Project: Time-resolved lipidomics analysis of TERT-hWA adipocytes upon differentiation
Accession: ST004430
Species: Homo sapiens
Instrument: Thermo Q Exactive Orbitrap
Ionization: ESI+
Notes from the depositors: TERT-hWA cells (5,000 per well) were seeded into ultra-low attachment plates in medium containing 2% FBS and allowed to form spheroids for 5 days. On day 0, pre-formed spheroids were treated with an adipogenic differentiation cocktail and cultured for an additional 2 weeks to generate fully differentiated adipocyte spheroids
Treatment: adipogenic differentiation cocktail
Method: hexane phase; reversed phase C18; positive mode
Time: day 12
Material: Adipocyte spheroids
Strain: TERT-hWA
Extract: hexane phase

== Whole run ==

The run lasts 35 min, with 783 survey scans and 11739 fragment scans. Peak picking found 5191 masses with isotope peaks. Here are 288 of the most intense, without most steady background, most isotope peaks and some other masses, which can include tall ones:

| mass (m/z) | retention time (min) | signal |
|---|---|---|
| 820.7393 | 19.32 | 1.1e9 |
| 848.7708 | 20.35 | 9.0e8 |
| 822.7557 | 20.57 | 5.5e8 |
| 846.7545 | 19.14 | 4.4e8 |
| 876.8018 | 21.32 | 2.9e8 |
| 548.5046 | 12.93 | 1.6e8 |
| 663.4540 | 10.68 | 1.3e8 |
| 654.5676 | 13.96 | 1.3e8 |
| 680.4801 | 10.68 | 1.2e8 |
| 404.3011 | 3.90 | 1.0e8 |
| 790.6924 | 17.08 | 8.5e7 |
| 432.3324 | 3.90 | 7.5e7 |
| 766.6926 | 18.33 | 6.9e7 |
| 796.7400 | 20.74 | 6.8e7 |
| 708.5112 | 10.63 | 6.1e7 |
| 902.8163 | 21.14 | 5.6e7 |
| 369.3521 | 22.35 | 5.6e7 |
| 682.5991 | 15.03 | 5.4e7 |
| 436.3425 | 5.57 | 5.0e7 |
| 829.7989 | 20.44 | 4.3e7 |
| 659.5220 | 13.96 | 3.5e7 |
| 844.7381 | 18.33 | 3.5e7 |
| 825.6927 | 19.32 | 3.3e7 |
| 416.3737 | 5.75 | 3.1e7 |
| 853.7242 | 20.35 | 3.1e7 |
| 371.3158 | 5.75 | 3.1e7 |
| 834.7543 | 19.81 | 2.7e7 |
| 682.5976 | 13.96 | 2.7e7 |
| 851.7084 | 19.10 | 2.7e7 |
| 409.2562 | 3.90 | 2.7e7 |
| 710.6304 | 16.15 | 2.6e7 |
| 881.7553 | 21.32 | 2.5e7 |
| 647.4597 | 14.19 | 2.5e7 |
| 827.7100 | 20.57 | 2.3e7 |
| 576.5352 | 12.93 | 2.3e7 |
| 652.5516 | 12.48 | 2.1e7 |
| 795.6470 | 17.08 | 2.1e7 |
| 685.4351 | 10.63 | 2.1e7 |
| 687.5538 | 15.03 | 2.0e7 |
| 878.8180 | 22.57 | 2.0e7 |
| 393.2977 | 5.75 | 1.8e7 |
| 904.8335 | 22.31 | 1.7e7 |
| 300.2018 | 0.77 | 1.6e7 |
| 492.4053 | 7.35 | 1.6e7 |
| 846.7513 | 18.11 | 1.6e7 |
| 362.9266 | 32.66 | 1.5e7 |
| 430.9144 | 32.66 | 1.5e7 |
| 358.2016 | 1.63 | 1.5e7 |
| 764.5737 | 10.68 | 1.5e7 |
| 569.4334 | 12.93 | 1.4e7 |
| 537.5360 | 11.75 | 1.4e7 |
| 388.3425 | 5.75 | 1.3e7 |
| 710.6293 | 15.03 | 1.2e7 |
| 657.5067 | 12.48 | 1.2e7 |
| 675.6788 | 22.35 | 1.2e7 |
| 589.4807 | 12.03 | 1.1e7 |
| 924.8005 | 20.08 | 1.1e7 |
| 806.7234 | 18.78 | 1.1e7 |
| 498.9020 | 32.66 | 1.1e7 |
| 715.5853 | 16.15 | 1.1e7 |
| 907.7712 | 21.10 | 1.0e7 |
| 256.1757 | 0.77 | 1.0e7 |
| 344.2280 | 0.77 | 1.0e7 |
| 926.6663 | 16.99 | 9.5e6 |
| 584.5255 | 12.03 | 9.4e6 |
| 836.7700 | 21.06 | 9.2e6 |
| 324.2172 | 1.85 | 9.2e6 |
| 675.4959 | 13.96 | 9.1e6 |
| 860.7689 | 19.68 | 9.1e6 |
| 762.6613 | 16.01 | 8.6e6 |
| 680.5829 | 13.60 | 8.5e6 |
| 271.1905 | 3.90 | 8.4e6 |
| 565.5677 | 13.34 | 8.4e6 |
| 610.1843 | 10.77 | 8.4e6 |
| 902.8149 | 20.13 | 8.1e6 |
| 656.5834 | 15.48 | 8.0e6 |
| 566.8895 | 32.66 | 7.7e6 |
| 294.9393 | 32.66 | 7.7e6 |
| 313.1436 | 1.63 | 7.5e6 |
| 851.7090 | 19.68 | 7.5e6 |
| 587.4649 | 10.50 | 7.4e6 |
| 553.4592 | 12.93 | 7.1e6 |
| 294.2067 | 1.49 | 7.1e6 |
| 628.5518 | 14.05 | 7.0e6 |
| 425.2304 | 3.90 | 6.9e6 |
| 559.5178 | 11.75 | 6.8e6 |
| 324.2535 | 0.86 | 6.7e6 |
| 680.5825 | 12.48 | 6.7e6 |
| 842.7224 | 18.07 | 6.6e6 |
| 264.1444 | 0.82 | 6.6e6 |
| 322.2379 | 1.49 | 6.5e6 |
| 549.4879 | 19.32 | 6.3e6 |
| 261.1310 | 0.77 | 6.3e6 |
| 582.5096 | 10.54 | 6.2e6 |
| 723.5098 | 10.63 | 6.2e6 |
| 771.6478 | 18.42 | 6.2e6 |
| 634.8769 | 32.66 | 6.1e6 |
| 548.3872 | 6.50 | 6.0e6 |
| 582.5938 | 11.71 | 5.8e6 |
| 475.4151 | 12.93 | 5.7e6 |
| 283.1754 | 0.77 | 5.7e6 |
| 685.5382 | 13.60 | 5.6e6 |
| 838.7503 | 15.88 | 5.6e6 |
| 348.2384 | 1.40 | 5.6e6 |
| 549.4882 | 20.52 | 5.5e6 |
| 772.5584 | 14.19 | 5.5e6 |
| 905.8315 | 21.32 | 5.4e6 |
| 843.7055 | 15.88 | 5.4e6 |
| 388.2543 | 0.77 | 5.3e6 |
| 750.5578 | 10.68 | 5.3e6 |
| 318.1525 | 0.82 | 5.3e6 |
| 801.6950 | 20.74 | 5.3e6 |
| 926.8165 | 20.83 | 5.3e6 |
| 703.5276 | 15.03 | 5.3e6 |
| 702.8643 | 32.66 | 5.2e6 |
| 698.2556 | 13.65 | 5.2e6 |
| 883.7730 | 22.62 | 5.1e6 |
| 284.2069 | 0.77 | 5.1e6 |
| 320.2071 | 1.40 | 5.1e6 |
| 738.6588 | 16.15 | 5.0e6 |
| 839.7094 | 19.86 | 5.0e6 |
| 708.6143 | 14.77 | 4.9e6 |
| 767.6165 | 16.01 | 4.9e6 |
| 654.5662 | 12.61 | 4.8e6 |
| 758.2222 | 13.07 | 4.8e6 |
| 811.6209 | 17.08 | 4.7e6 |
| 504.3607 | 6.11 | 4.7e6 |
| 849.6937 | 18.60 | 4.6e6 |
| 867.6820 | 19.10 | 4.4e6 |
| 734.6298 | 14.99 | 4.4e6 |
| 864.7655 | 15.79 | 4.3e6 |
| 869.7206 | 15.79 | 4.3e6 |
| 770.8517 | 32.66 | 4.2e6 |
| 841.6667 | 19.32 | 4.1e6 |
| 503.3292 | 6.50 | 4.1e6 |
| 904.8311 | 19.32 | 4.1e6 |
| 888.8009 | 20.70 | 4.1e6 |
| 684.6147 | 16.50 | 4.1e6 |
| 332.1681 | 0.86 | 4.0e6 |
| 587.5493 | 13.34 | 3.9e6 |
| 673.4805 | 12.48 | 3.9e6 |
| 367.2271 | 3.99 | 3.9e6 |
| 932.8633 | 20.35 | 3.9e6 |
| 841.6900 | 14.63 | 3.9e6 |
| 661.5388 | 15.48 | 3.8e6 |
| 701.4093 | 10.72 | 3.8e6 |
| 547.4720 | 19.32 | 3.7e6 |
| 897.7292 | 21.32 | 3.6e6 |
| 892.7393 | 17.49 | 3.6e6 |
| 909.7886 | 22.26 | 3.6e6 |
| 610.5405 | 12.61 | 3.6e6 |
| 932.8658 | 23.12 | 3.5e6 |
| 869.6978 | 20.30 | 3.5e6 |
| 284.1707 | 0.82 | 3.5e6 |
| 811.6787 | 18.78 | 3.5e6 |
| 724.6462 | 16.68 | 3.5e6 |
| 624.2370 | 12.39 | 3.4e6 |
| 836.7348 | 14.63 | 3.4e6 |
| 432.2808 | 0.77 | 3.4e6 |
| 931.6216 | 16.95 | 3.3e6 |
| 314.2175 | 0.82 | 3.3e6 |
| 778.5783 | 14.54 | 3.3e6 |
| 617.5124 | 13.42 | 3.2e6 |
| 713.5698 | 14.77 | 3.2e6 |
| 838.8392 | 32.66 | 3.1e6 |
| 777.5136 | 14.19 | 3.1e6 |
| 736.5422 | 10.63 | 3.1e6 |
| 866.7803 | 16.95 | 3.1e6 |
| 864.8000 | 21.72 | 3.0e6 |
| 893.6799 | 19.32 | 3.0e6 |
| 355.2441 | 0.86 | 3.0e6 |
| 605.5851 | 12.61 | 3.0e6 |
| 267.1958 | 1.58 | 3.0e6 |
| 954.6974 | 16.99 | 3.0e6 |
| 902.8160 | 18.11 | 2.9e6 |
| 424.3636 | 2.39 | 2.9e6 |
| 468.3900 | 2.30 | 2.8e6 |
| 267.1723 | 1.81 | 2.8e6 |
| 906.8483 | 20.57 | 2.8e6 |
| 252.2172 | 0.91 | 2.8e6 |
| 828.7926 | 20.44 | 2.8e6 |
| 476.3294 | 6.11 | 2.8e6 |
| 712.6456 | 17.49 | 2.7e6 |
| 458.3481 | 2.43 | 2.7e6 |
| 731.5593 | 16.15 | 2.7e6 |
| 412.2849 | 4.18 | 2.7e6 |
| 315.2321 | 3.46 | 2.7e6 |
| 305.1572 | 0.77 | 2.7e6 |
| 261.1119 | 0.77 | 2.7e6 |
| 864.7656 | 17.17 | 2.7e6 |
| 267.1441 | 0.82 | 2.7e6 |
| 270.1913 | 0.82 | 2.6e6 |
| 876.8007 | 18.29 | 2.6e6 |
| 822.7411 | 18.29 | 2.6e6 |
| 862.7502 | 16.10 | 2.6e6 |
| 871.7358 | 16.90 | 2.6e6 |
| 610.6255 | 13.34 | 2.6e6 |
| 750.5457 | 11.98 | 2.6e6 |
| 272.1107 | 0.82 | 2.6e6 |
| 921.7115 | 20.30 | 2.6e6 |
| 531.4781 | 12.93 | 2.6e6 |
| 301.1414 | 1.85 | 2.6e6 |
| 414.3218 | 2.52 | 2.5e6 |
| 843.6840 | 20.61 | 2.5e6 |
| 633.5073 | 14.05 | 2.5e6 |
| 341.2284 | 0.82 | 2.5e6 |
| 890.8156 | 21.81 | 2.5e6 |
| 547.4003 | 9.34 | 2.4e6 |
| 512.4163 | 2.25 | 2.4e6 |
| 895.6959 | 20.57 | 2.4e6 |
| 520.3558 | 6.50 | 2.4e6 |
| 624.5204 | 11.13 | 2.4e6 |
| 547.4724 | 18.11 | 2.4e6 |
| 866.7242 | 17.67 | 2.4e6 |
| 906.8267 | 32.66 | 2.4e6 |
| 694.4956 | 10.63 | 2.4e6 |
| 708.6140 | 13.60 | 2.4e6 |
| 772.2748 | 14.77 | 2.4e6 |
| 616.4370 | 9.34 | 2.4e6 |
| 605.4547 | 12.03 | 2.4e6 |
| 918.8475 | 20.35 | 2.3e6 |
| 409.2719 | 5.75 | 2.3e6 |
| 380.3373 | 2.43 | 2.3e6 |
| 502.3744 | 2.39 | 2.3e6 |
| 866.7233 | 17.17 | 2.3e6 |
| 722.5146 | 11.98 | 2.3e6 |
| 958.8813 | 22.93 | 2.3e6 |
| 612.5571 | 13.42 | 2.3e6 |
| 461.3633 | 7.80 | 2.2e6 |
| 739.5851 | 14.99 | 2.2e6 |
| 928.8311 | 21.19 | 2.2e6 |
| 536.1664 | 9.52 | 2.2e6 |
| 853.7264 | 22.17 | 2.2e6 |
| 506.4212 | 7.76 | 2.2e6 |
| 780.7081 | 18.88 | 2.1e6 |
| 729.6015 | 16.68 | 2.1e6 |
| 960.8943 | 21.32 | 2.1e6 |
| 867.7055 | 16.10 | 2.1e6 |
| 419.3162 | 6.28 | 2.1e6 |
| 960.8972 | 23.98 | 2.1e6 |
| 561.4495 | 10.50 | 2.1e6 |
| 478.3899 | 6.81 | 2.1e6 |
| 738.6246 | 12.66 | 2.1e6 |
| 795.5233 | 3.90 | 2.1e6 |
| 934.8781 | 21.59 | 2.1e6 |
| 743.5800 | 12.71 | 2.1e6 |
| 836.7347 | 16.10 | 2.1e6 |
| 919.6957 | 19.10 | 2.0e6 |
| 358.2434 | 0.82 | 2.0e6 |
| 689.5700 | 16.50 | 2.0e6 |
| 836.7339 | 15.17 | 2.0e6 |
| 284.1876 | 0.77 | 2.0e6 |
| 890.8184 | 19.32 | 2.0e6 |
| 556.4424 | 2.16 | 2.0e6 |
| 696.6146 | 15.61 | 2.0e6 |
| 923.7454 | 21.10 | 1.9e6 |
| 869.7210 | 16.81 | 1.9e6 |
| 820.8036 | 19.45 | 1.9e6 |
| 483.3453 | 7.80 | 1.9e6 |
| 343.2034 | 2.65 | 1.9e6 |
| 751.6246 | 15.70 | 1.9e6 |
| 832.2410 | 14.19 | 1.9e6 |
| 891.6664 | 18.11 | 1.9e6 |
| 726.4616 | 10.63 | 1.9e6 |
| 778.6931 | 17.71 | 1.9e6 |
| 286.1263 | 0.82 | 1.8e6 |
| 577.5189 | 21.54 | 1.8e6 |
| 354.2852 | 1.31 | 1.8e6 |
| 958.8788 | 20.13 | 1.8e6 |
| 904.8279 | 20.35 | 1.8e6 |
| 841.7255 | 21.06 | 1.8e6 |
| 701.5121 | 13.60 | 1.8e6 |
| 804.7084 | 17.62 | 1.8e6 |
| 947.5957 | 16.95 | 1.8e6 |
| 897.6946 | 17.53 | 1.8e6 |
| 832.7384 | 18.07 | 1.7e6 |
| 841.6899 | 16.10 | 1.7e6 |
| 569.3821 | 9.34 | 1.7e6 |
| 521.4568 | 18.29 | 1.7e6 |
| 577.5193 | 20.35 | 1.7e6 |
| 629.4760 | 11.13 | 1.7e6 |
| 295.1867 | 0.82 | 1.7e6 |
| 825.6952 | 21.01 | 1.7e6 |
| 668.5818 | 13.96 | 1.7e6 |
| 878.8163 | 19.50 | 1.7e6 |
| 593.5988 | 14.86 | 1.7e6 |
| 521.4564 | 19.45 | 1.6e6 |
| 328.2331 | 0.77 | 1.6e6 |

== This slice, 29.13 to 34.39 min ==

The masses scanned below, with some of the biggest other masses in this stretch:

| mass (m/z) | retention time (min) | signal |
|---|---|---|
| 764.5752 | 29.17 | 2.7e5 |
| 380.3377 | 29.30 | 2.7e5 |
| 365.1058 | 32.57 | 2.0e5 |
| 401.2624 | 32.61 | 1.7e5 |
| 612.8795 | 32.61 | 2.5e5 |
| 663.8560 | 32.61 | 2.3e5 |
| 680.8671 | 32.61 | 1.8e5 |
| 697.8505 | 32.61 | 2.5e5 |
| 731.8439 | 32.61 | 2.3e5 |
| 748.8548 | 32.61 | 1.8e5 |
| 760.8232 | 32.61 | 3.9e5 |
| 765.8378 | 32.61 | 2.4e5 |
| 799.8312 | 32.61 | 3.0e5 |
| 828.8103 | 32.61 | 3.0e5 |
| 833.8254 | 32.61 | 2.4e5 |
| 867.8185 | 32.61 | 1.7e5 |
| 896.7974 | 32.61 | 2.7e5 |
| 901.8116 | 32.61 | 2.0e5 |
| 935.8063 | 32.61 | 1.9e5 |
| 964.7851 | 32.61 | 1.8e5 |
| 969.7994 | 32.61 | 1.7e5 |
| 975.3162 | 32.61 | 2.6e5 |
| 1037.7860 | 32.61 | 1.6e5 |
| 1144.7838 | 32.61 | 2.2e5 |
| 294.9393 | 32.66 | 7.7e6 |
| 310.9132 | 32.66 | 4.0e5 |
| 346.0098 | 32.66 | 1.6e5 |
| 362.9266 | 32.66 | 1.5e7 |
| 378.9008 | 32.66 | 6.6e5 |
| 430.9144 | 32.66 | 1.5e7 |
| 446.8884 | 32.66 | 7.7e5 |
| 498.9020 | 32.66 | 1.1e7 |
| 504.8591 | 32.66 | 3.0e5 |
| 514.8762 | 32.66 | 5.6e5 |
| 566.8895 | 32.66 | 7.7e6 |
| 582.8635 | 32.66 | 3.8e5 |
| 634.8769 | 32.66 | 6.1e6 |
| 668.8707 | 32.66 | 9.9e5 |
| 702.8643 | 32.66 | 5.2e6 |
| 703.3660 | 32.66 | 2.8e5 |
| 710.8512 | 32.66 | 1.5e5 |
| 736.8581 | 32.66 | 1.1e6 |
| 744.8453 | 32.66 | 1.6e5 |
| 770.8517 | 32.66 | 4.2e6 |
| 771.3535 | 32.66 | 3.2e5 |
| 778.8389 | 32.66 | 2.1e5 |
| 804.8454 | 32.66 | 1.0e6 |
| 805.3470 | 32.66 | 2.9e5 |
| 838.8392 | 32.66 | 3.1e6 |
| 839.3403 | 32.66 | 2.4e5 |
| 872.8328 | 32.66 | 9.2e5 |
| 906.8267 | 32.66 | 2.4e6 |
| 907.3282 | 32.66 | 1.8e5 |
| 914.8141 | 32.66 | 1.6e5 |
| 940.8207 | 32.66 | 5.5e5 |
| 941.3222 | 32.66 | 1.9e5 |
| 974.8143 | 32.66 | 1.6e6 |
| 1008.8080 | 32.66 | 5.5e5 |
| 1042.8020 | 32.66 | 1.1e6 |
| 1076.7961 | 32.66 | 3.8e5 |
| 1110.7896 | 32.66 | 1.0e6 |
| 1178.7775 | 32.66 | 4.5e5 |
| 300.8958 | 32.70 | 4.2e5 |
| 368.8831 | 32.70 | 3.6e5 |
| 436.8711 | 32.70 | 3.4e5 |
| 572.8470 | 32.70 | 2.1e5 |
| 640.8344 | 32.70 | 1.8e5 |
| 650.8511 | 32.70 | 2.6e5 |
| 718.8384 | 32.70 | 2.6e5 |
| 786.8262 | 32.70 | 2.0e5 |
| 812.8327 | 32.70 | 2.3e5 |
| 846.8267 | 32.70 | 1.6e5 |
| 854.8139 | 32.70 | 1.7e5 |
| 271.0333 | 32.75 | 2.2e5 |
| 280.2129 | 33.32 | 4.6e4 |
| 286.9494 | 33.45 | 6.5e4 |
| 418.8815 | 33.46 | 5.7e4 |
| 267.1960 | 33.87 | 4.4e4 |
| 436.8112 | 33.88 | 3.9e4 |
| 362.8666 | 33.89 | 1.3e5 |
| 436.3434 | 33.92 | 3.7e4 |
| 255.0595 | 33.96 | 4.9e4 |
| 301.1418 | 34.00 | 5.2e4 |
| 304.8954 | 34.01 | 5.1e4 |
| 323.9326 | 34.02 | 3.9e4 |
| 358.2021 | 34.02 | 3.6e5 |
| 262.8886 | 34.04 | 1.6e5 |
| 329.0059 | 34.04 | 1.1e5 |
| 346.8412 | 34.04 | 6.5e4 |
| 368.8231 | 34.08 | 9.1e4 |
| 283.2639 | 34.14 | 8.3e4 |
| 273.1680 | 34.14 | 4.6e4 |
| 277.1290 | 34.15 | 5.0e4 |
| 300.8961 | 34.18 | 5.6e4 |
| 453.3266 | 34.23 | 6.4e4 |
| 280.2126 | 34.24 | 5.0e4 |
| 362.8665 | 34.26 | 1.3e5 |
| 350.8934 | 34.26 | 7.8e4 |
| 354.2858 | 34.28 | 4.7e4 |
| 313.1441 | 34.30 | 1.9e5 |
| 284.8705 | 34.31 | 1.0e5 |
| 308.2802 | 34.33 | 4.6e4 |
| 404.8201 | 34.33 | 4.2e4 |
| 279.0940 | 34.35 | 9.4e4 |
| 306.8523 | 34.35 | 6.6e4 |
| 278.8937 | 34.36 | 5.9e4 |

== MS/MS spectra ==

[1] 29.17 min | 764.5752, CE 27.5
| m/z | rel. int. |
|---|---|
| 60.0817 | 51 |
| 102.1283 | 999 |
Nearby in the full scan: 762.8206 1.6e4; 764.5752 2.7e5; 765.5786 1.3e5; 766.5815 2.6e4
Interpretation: Small ions: 102.1283 C6H16N+, 60.0817 C3H10N+. No confident formula. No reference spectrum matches.

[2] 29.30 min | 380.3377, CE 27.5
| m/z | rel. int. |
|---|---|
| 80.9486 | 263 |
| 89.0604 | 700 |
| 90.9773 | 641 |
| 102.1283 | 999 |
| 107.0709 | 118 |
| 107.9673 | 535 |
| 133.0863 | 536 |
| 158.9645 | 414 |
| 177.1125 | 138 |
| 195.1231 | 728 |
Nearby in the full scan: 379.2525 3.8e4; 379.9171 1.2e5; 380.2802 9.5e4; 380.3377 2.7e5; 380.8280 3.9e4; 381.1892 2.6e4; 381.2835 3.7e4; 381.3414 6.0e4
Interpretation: Ion formula C20H46NO5+; adduct and structure open. (p = 0.95). Likely class: Organooxygen compounds.
Annotated peaks: 195.1231: C8H19O5+ loss of C12H27N | 107.0709: C4H11O3+

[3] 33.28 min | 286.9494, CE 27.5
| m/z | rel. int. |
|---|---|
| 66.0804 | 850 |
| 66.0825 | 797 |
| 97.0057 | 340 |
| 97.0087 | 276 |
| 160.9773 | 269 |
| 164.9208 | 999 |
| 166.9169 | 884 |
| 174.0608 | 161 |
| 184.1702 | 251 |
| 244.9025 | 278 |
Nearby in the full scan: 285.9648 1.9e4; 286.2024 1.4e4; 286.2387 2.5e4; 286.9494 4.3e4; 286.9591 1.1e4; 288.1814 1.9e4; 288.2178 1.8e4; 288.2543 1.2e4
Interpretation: Reads as inorganic or metal-containing ion. This scan alone may not settle the call. (p = 0.78) The spectrum may be mixed.

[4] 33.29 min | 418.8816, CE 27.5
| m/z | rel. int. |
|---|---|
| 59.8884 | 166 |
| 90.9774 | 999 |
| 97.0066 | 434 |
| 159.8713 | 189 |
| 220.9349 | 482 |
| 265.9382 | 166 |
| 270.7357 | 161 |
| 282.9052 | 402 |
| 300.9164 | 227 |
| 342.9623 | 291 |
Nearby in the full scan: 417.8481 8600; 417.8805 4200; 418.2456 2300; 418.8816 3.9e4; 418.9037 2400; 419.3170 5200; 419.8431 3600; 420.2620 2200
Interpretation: Reads as inorganic or metal-containing ion. (p = 0.80)

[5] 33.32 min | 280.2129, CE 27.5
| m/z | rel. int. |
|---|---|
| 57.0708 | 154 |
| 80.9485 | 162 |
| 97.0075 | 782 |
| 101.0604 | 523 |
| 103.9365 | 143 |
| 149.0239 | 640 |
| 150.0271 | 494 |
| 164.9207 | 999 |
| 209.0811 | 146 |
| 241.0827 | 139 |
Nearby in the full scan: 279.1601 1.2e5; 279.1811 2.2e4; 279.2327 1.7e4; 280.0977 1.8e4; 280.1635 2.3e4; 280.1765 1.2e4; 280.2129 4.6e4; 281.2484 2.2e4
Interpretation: Small ions: 57.0708 C4H9+. No confident formula. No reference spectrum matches. The spectrum may be mixed.

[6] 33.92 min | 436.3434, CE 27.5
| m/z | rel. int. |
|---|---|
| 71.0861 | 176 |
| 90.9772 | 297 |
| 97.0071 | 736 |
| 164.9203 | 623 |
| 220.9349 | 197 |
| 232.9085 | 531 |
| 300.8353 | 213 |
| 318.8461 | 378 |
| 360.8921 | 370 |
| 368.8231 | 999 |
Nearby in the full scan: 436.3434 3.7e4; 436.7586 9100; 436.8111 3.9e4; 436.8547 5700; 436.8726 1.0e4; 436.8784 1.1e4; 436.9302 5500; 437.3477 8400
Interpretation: Ion formula probably C26H46NO4+. The call may need more than this one scan. Much of the strong signal is not assigned to this ion. The spectrum may be mixed.

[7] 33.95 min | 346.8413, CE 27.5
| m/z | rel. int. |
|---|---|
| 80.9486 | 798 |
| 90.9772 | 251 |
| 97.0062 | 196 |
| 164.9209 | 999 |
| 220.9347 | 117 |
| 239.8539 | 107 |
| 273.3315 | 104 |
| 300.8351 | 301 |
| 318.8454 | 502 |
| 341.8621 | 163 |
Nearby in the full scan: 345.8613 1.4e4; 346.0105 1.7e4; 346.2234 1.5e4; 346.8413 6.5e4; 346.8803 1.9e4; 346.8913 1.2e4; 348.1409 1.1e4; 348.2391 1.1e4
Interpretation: Reads as inorganic or metal-containing ion. (p = 0.80)

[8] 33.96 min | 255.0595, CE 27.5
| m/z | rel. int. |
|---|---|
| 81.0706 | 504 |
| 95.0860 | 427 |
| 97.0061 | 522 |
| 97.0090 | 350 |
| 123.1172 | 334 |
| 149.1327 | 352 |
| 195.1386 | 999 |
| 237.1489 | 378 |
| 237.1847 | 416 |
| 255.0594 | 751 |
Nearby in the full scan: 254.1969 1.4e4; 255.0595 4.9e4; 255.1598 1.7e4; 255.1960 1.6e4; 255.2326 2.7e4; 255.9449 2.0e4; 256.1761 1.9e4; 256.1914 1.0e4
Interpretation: No confident formula. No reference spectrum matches. The spectrum may be mixed.

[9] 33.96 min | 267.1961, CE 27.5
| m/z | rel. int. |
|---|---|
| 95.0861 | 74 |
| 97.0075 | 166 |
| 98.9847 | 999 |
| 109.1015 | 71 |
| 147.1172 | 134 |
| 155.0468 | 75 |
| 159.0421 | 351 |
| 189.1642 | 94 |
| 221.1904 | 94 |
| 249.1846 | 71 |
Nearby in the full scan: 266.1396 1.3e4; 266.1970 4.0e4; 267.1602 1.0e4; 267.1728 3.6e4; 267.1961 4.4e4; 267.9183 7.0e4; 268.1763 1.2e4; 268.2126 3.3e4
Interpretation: Likely formula C16H26O3 ([M+H]+, ion C16H27O3+). Much of the strong signal is not assigned to this ion. The spectrum may be mixed.

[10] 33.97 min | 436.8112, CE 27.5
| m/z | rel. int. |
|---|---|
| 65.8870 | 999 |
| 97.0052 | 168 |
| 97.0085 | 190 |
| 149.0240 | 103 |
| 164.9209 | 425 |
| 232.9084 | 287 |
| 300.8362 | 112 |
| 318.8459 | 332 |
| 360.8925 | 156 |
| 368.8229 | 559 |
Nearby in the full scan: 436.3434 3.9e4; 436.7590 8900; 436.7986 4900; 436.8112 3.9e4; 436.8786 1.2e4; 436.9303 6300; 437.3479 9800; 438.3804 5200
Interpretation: Reads as inorganic or metal-containing ion. This scan alone may not settle the call. (p = 0.78) The spectrum may be mixed.

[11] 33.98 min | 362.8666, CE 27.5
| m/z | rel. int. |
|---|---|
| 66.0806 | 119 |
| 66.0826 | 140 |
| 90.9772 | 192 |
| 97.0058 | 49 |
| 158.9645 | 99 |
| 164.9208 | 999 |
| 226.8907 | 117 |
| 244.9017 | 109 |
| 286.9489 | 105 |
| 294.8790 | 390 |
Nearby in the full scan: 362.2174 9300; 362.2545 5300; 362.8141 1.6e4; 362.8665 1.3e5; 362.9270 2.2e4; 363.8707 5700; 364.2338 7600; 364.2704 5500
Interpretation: Reads as inorganic or metal-containing ion. (p = 0.80)

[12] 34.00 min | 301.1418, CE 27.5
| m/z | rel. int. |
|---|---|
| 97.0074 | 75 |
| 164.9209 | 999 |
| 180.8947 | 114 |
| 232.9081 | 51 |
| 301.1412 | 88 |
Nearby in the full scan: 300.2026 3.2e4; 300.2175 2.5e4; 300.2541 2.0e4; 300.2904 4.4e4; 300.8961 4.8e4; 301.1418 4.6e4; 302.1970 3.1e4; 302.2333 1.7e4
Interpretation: Ion formula C16H22NaO4+; adduct and structure open. This ion alone may not settle the call. Much of the strong signal is not assigned to this ion. The spectrum may be mixed.

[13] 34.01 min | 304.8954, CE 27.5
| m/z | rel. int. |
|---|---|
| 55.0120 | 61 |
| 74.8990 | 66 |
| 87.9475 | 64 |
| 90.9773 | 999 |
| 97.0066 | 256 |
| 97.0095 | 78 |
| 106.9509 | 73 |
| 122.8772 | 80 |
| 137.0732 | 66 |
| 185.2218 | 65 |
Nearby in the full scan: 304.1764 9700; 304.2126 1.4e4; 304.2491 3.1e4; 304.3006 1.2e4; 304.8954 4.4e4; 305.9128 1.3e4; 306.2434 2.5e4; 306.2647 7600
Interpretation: Reads as inorganic or metal-containing ion. This scan alone may not settle the call. (p = 0.78)

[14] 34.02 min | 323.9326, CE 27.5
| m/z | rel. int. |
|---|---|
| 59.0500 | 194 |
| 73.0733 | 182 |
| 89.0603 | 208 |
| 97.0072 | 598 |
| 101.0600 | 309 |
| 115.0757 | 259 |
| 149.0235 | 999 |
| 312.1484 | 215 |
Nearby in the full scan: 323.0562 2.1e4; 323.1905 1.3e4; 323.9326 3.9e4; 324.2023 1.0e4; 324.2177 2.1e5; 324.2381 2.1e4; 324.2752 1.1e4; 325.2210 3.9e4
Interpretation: Small ions: 89.0603 C4H9O2+, 59.0500 C3H7O+. Often a marker: 89.0603 (polyethylene glycol unit); isomers are possible. No confident formula. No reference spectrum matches. The spectrum may be mixed.

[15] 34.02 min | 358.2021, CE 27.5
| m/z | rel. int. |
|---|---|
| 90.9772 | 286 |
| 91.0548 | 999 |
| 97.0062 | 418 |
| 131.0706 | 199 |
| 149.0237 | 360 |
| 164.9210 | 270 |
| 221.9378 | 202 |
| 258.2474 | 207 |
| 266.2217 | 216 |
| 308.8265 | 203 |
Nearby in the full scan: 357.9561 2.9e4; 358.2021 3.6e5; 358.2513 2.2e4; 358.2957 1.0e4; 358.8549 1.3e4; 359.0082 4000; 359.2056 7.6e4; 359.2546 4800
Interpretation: Ion formula probably C21H28NO4+. Much of the strong signal is not assigned to this ion.

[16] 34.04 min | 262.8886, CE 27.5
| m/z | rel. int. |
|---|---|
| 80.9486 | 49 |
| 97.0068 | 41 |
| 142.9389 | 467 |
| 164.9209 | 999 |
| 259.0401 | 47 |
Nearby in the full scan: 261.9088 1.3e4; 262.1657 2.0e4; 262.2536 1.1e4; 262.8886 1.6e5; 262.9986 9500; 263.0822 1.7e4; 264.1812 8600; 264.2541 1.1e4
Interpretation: Reads as inorganic or metal-containing ion. (p = 0.80)

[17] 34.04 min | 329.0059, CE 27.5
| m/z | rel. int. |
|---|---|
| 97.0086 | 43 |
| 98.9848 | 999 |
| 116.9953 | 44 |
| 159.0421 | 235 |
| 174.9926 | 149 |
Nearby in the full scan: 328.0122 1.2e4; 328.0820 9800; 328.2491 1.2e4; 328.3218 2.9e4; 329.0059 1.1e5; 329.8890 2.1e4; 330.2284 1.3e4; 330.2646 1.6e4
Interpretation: Ion formula probably C9H19Cl3O4P+. What was isolated is the M+2 isotope of that ion.

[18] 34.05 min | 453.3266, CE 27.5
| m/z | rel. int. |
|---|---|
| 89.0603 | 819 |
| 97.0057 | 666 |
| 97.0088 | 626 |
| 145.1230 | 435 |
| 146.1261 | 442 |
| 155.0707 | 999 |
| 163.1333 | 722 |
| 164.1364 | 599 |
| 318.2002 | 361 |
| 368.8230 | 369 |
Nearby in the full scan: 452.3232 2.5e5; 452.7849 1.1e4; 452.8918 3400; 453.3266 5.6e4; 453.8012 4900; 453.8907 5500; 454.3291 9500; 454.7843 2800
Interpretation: Ion formula C22H46NO8+; adduct and structure open. What was isolated is the M+1 isotope of that ion.

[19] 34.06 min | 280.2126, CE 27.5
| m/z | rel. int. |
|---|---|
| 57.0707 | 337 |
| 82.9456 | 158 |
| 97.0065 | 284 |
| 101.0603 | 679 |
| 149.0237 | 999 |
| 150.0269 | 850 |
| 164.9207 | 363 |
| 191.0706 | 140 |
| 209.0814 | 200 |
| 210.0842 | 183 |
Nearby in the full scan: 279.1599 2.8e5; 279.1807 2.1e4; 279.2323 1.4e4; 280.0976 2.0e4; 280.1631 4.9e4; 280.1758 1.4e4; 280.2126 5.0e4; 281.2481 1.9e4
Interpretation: Ion formula probably C13H30NO5+. The spectrum may be mixed.

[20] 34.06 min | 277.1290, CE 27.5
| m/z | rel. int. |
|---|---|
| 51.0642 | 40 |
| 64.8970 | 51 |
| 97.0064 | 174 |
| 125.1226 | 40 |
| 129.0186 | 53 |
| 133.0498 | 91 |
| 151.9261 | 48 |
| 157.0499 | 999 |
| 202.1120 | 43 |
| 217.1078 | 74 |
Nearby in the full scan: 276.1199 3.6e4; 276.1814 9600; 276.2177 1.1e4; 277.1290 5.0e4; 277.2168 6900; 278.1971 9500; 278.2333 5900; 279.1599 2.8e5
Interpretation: [M+H]+ of C12H20O7, probably Triethyl citrate, CCOC(=O)CC(O)(CC(=O)OCC)C(=O)OCC. (p = 0.84).
Annotated peaks: 217.1078: C10H17O5+ loss of C2H4O2 | 157.0499: C7H9O4+ loss of C5H12O3 | 133.0498: C5H9O4+ loss of C7H12O3 | 129.0186: C5H5O4+ loss of C7H16O3
Candidates for C12H20O7 [M+H]+, with the chance of each: Triethyl citrate, CCOC(=O)CC(O)(CC(=O)OCC)C(=O)OCC: 0.84 | other: 0.16

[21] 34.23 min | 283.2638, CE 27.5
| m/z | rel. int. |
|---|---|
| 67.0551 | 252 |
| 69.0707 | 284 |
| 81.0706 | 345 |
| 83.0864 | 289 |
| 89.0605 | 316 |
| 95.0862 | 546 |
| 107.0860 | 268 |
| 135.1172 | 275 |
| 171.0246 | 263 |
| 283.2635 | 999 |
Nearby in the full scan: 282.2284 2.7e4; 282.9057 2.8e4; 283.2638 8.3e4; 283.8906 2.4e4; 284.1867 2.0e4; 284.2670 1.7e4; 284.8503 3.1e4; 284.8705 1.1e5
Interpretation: Ion formula C18H35O2+; adduct and structure open. (p = 1.00).
Annotated peaks: 283.2635: C18H35O2+ precursor | 135.1172: C10H15+ | 107.0860: C8H11+ | 95.0862: C7H11+ loss of C11H24O2 | 83.0864: C6H11+ | 81.0706: C6H9+ | 69.0707: C5H9+ | 67.0551: C5H7+

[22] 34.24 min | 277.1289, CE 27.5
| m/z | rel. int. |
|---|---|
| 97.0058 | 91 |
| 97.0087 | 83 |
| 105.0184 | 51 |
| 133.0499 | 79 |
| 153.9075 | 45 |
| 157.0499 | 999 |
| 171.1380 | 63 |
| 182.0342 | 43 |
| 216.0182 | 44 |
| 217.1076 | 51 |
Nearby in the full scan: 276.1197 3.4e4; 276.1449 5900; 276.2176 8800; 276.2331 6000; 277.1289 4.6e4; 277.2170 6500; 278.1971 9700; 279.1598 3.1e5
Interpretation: [M+H]+ of C12H20O7, probably Triethyl citrate, CCOC(=O)CC(O)(CC(=O)OCC)C(=O)OCC. (p = 0.83). Likely class: Carboxylic acids and derivatives.
Annotated peaks: 217.1076: C10H17O5+ loss of C2H4O2 | 171.1380: C10H19O2+ loss of C2H2O5 | 157.0499: C7H9O4+ loss of C5H12O3 | 133.0499: C5H9O4+ loss of C7H12O3 | 105.0184: C3H5O4+ loss of C9H16O3
Candidates for C12H20O7 [M+H]+, with the chance of each: Triethyl citrate, CCOC(=O)CC(O)(CC(=O)OCC)C(=O)OCC: 0.83 | other: 0.17

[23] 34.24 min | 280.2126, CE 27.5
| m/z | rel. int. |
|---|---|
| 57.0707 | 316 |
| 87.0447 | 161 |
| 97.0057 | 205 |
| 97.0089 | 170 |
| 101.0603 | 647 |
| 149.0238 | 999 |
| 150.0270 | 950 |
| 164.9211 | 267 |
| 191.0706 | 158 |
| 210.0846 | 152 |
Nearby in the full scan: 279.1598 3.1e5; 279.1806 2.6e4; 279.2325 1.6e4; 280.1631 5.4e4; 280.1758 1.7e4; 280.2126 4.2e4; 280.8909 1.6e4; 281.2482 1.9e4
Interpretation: Ion formula probably C13H30NO5+. The spectrum may be mixed.

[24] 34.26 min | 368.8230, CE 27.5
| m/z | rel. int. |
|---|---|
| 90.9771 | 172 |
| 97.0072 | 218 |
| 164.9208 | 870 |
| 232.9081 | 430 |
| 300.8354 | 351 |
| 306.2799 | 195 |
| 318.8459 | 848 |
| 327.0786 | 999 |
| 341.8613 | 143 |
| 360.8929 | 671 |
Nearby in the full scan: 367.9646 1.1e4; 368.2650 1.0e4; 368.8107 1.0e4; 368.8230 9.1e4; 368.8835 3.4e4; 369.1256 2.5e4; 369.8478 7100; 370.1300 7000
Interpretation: Reads as inorganic or metal-containing ion. (p = 0.80)

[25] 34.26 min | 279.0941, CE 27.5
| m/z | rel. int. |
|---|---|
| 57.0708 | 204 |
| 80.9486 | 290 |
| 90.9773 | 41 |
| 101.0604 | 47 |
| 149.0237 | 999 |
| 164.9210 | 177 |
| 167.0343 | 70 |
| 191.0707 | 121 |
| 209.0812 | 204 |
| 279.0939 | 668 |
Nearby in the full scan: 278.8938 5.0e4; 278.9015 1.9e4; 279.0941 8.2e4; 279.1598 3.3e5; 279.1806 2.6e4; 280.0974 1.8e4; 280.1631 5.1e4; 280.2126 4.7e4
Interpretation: Ion formula probably C18H16OP+. Much of the strong signal is not assigned to this ion. The spectrum may be mixed.

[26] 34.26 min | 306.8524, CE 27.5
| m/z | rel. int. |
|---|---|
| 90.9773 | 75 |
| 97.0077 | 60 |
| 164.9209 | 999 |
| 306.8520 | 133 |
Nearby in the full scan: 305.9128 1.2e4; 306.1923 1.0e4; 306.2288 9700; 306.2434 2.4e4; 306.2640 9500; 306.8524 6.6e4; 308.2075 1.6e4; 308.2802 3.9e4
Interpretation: Reads as inorganic or metal-containing ion. (p = 0.80)

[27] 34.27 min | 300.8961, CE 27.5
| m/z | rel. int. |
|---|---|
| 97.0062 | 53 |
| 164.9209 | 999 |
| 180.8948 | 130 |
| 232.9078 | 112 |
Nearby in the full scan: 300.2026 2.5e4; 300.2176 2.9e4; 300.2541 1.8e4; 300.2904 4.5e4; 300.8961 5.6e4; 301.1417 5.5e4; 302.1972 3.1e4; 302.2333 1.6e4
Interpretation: Reads as inorganic or metal-containing ion. (p = 0.80) The spectrum may be mixed.

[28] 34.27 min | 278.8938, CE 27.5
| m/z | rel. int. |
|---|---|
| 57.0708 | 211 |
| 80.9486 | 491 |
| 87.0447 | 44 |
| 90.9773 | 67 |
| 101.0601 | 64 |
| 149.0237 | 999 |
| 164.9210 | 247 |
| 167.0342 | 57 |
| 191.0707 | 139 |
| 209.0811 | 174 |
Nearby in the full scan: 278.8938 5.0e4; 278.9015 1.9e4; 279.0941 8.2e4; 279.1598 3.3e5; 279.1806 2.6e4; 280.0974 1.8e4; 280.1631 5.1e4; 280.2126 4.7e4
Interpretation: Small ions: 57.0708 C4H9+. No confident formula. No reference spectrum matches. The spectrum may be mixed.

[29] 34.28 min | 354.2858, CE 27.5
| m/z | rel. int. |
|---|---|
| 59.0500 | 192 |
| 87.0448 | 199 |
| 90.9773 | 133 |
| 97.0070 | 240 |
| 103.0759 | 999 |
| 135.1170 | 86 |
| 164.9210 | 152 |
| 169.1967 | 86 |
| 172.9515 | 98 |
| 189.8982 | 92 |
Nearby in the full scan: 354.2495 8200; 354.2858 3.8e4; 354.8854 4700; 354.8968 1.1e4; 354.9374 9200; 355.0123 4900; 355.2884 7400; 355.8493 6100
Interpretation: Small ions: 135.1170 C10H15+, 103.0759 C5H11O2+, 87.0448 C4H7O2+, 59.0500 C3H7O+. No confident formula. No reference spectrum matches.

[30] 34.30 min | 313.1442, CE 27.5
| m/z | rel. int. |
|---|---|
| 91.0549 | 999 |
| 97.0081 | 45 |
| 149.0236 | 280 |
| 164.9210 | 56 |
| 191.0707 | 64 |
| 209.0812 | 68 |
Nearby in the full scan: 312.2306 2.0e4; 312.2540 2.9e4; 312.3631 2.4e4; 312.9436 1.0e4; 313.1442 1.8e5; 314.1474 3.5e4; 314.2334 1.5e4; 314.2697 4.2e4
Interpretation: Likely Benzyl butyl phthalate, CCCCOC(=O)c1ccccc1C(=O)OCc1ccccc1 or a close isomer (C19H20O4, [M+H]+). (p = 0.81). Likely class: Benzene and substituted derivatives.
Annotated peaks: 209.0812: C11H13O4+ loss of C8H8 | 191.0707: C11H11O3+ loss of C8H10O | 149.0236: C8H5O3+ loss of C11H16O | 91.0549: C7H7+

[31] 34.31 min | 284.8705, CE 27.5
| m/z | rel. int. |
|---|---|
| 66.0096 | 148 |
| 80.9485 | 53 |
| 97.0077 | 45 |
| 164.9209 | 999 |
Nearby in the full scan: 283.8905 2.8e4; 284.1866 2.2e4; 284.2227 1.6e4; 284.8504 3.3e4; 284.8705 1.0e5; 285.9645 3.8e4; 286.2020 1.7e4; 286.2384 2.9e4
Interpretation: Reads as inorganic or metal-containing ion. (p = 0.80)

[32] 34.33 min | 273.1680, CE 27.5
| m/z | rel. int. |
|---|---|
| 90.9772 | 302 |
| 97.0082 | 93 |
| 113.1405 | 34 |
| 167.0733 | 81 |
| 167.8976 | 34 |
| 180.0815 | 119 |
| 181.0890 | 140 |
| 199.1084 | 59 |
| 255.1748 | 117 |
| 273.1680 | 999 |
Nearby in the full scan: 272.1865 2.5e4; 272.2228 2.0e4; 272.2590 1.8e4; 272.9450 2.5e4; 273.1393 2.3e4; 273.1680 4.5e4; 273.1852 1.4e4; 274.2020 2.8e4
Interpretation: Ion formula C12H26NaO5+; adduct and structure open. This ion alone may not settle the call. The spectrum may be mixed.

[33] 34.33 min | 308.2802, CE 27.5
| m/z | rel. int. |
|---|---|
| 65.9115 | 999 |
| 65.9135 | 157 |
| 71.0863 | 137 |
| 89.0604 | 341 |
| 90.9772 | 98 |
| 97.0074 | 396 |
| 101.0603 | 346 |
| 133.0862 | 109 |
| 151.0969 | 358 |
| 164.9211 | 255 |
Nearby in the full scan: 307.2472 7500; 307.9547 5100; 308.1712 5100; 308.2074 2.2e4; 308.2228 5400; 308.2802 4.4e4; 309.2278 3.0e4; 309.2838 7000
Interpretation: Ion formula C16H38NO4+; adduct and structure open. This scan alone may not settle the call. Much of the strong signal is not assigned to this ion. The spectrum may be mixed.

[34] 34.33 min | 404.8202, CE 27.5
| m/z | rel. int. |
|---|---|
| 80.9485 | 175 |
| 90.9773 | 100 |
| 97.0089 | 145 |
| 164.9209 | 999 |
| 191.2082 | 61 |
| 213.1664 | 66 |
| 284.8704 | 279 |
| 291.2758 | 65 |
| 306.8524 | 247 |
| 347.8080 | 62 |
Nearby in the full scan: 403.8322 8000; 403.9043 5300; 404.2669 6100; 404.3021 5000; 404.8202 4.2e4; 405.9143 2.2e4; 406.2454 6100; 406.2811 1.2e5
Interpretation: Reads as inorganic or metal-containing ion. (p = 0.80)

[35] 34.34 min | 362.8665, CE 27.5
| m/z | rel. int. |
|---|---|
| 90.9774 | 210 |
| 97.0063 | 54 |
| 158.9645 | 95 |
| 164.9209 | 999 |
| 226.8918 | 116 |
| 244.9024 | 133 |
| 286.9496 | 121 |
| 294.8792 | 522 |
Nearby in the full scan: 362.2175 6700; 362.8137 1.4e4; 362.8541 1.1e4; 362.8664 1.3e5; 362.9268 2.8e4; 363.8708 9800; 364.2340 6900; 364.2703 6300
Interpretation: Reads as inorganic or metal-containing ion. (p = 0.80)

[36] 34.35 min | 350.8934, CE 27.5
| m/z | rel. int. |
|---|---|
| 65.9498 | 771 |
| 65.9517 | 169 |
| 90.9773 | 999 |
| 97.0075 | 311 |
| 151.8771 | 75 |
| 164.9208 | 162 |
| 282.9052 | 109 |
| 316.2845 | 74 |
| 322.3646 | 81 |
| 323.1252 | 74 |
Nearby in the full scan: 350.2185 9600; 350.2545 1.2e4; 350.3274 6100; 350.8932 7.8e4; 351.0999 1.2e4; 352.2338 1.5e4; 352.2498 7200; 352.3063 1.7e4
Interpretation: Reads as inorganic or metal-containing ion. (p = 0.65)

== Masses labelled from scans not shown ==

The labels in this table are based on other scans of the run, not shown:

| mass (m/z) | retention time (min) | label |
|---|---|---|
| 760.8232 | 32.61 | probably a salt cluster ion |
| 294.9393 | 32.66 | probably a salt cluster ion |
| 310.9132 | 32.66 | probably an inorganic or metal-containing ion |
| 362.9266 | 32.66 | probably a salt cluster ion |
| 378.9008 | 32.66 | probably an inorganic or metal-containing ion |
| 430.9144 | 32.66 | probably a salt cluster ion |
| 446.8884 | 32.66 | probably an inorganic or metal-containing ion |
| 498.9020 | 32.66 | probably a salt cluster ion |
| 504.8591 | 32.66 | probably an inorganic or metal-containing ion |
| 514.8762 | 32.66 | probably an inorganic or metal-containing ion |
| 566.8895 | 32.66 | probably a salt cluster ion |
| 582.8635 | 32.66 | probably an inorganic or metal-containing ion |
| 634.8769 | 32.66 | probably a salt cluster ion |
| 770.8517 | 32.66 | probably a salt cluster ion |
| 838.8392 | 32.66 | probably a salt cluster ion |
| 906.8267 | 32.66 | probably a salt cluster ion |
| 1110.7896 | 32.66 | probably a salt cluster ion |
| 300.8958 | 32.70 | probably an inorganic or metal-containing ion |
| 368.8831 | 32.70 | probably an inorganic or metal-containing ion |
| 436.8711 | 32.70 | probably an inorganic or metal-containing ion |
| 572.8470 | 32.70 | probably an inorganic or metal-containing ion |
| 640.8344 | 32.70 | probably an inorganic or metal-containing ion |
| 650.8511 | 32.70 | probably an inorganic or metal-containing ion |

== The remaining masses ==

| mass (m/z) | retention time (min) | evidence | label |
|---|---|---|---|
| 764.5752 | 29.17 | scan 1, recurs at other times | not assigned (perhaps background, or a peak's tail) |
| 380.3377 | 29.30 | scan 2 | C20H46NO5+ |
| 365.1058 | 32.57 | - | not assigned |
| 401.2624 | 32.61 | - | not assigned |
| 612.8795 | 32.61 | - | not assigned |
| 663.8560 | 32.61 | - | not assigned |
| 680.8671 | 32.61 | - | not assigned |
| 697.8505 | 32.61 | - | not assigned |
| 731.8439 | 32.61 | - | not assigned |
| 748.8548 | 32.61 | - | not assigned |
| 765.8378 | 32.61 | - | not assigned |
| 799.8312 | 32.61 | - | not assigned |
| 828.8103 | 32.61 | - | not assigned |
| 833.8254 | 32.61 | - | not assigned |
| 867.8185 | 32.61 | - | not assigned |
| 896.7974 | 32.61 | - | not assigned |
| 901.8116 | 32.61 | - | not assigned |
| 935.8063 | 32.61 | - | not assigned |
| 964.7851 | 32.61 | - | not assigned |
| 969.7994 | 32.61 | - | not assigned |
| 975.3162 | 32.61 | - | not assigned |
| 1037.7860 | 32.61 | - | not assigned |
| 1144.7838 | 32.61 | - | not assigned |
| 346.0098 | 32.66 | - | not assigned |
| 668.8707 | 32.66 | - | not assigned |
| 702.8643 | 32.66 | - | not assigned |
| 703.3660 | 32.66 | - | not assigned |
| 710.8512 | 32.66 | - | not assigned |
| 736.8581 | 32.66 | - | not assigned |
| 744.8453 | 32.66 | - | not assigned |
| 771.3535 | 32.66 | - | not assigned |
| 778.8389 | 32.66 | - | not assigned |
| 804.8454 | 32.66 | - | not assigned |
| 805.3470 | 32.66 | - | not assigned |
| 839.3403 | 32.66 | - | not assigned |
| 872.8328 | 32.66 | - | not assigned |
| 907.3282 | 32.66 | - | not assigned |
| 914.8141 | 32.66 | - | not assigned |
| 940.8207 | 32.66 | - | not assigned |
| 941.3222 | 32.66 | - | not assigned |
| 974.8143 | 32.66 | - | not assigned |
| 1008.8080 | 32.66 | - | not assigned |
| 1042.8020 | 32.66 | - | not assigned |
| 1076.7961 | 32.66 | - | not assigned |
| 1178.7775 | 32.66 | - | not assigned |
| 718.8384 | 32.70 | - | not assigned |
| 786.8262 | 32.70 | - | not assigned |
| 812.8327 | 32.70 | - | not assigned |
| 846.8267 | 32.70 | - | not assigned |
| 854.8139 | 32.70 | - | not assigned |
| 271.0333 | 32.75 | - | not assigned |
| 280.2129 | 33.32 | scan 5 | not assigned |
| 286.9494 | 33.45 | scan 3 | probably an inorganic or metal-containing ion |
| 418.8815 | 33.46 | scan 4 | probably an inorganic or metal-containing ion |
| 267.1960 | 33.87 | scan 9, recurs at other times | probably C16H26O3 [M+H]+ (the spectrum may be mixed) (perhaps background, or a peak's tail) |
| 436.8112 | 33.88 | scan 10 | probably an inorganic or metal-containing ion |
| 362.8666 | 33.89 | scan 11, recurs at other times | probably an inorganic or metal-containing ion (perhaps background, or a peak's tail) |
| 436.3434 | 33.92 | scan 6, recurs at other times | tentatively C26H46NO4+ (the spectrum may be mixed) (perhaps background, or a peak's tail) |
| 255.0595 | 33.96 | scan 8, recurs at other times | not assigned (perhaps background, or a peak's tail) |
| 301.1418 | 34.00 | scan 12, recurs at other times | probably C16H22NaO4+ (the spectrum may be mixed) (perhaps background, or a peak's tail) |
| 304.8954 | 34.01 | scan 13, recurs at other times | probably an inorganic or metal-containing ion (perhaps background, or a peak's tail) |
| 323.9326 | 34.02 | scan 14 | not assigned |
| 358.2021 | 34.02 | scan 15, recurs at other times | tentatively C21H28NO4+ (the spectrum may be mixed) (perhaps background, or a peak's tail) |
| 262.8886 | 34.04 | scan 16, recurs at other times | probably an inorganic or metal-containing ion (perhaps background, or a peak's tail) |
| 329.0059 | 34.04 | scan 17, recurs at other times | perhaps an isotope peak of C9H19Cl3O4P+ (perhaps background, or a peak's tail) |
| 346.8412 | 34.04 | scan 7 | probably an inorganic or metal-containing ion |
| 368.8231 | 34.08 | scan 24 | probably an inorganic or metal-containing ion |
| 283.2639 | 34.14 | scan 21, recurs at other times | C18H35O2+ (perhaps background, or a peak's tail) |
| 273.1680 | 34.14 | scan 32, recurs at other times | probably C12H26NaO5+ (the spectrum may be mixed) (perhaps background, or a peak's tail) |
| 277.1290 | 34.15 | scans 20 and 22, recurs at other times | likely Triethyl citrate, C12H20O7 [M+H]+, usually a lab contaminant (perhaps background, or a peak's tail) |
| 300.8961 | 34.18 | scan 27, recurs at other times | probably an inorganic or metal-containing ion (perhaps background, or a peak's tail) |
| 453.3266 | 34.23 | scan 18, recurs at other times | perhaps an isotope peak of C22H46NO8+ (perhaps background, or a peak's tail) |
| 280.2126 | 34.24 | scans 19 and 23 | tentatively C13H30NO5+ (the spectrum may be mixed) |
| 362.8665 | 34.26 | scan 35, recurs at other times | probably an inorganic or metal-containing ion (perhaps background, or a peak's tail) |
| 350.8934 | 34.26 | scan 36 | probably an inorganic or metal-containing ion |
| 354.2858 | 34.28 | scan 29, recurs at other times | not assigned (perhaps background, or a peak's tail) |
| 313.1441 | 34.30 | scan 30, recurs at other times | likely Benzyl butyl phthalate or an isomer, C19H20O4 [M+H]+, usually a lab contaminant (perhaps background, or a peak's tail) |
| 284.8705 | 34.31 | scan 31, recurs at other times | probably an inorganic or metal-containing ion (perhaps background, or a peak's tail) |
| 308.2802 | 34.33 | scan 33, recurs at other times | probably C16H38NO4+ (the spectrum may be mixed) (perhaps background, or a peak's tail) |
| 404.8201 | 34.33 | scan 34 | probably an inorganic or metal-containing ion |
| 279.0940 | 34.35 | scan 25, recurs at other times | tentatively C18H16OP+ (the spectrum may be mixed) (perhaps background, or a peak's tail) |
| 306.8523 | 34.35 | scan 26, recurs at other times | probably an inorganic or metal-containing ion (perhaps background, or a peak's tail) |
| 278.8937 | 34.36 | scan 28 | not assigned |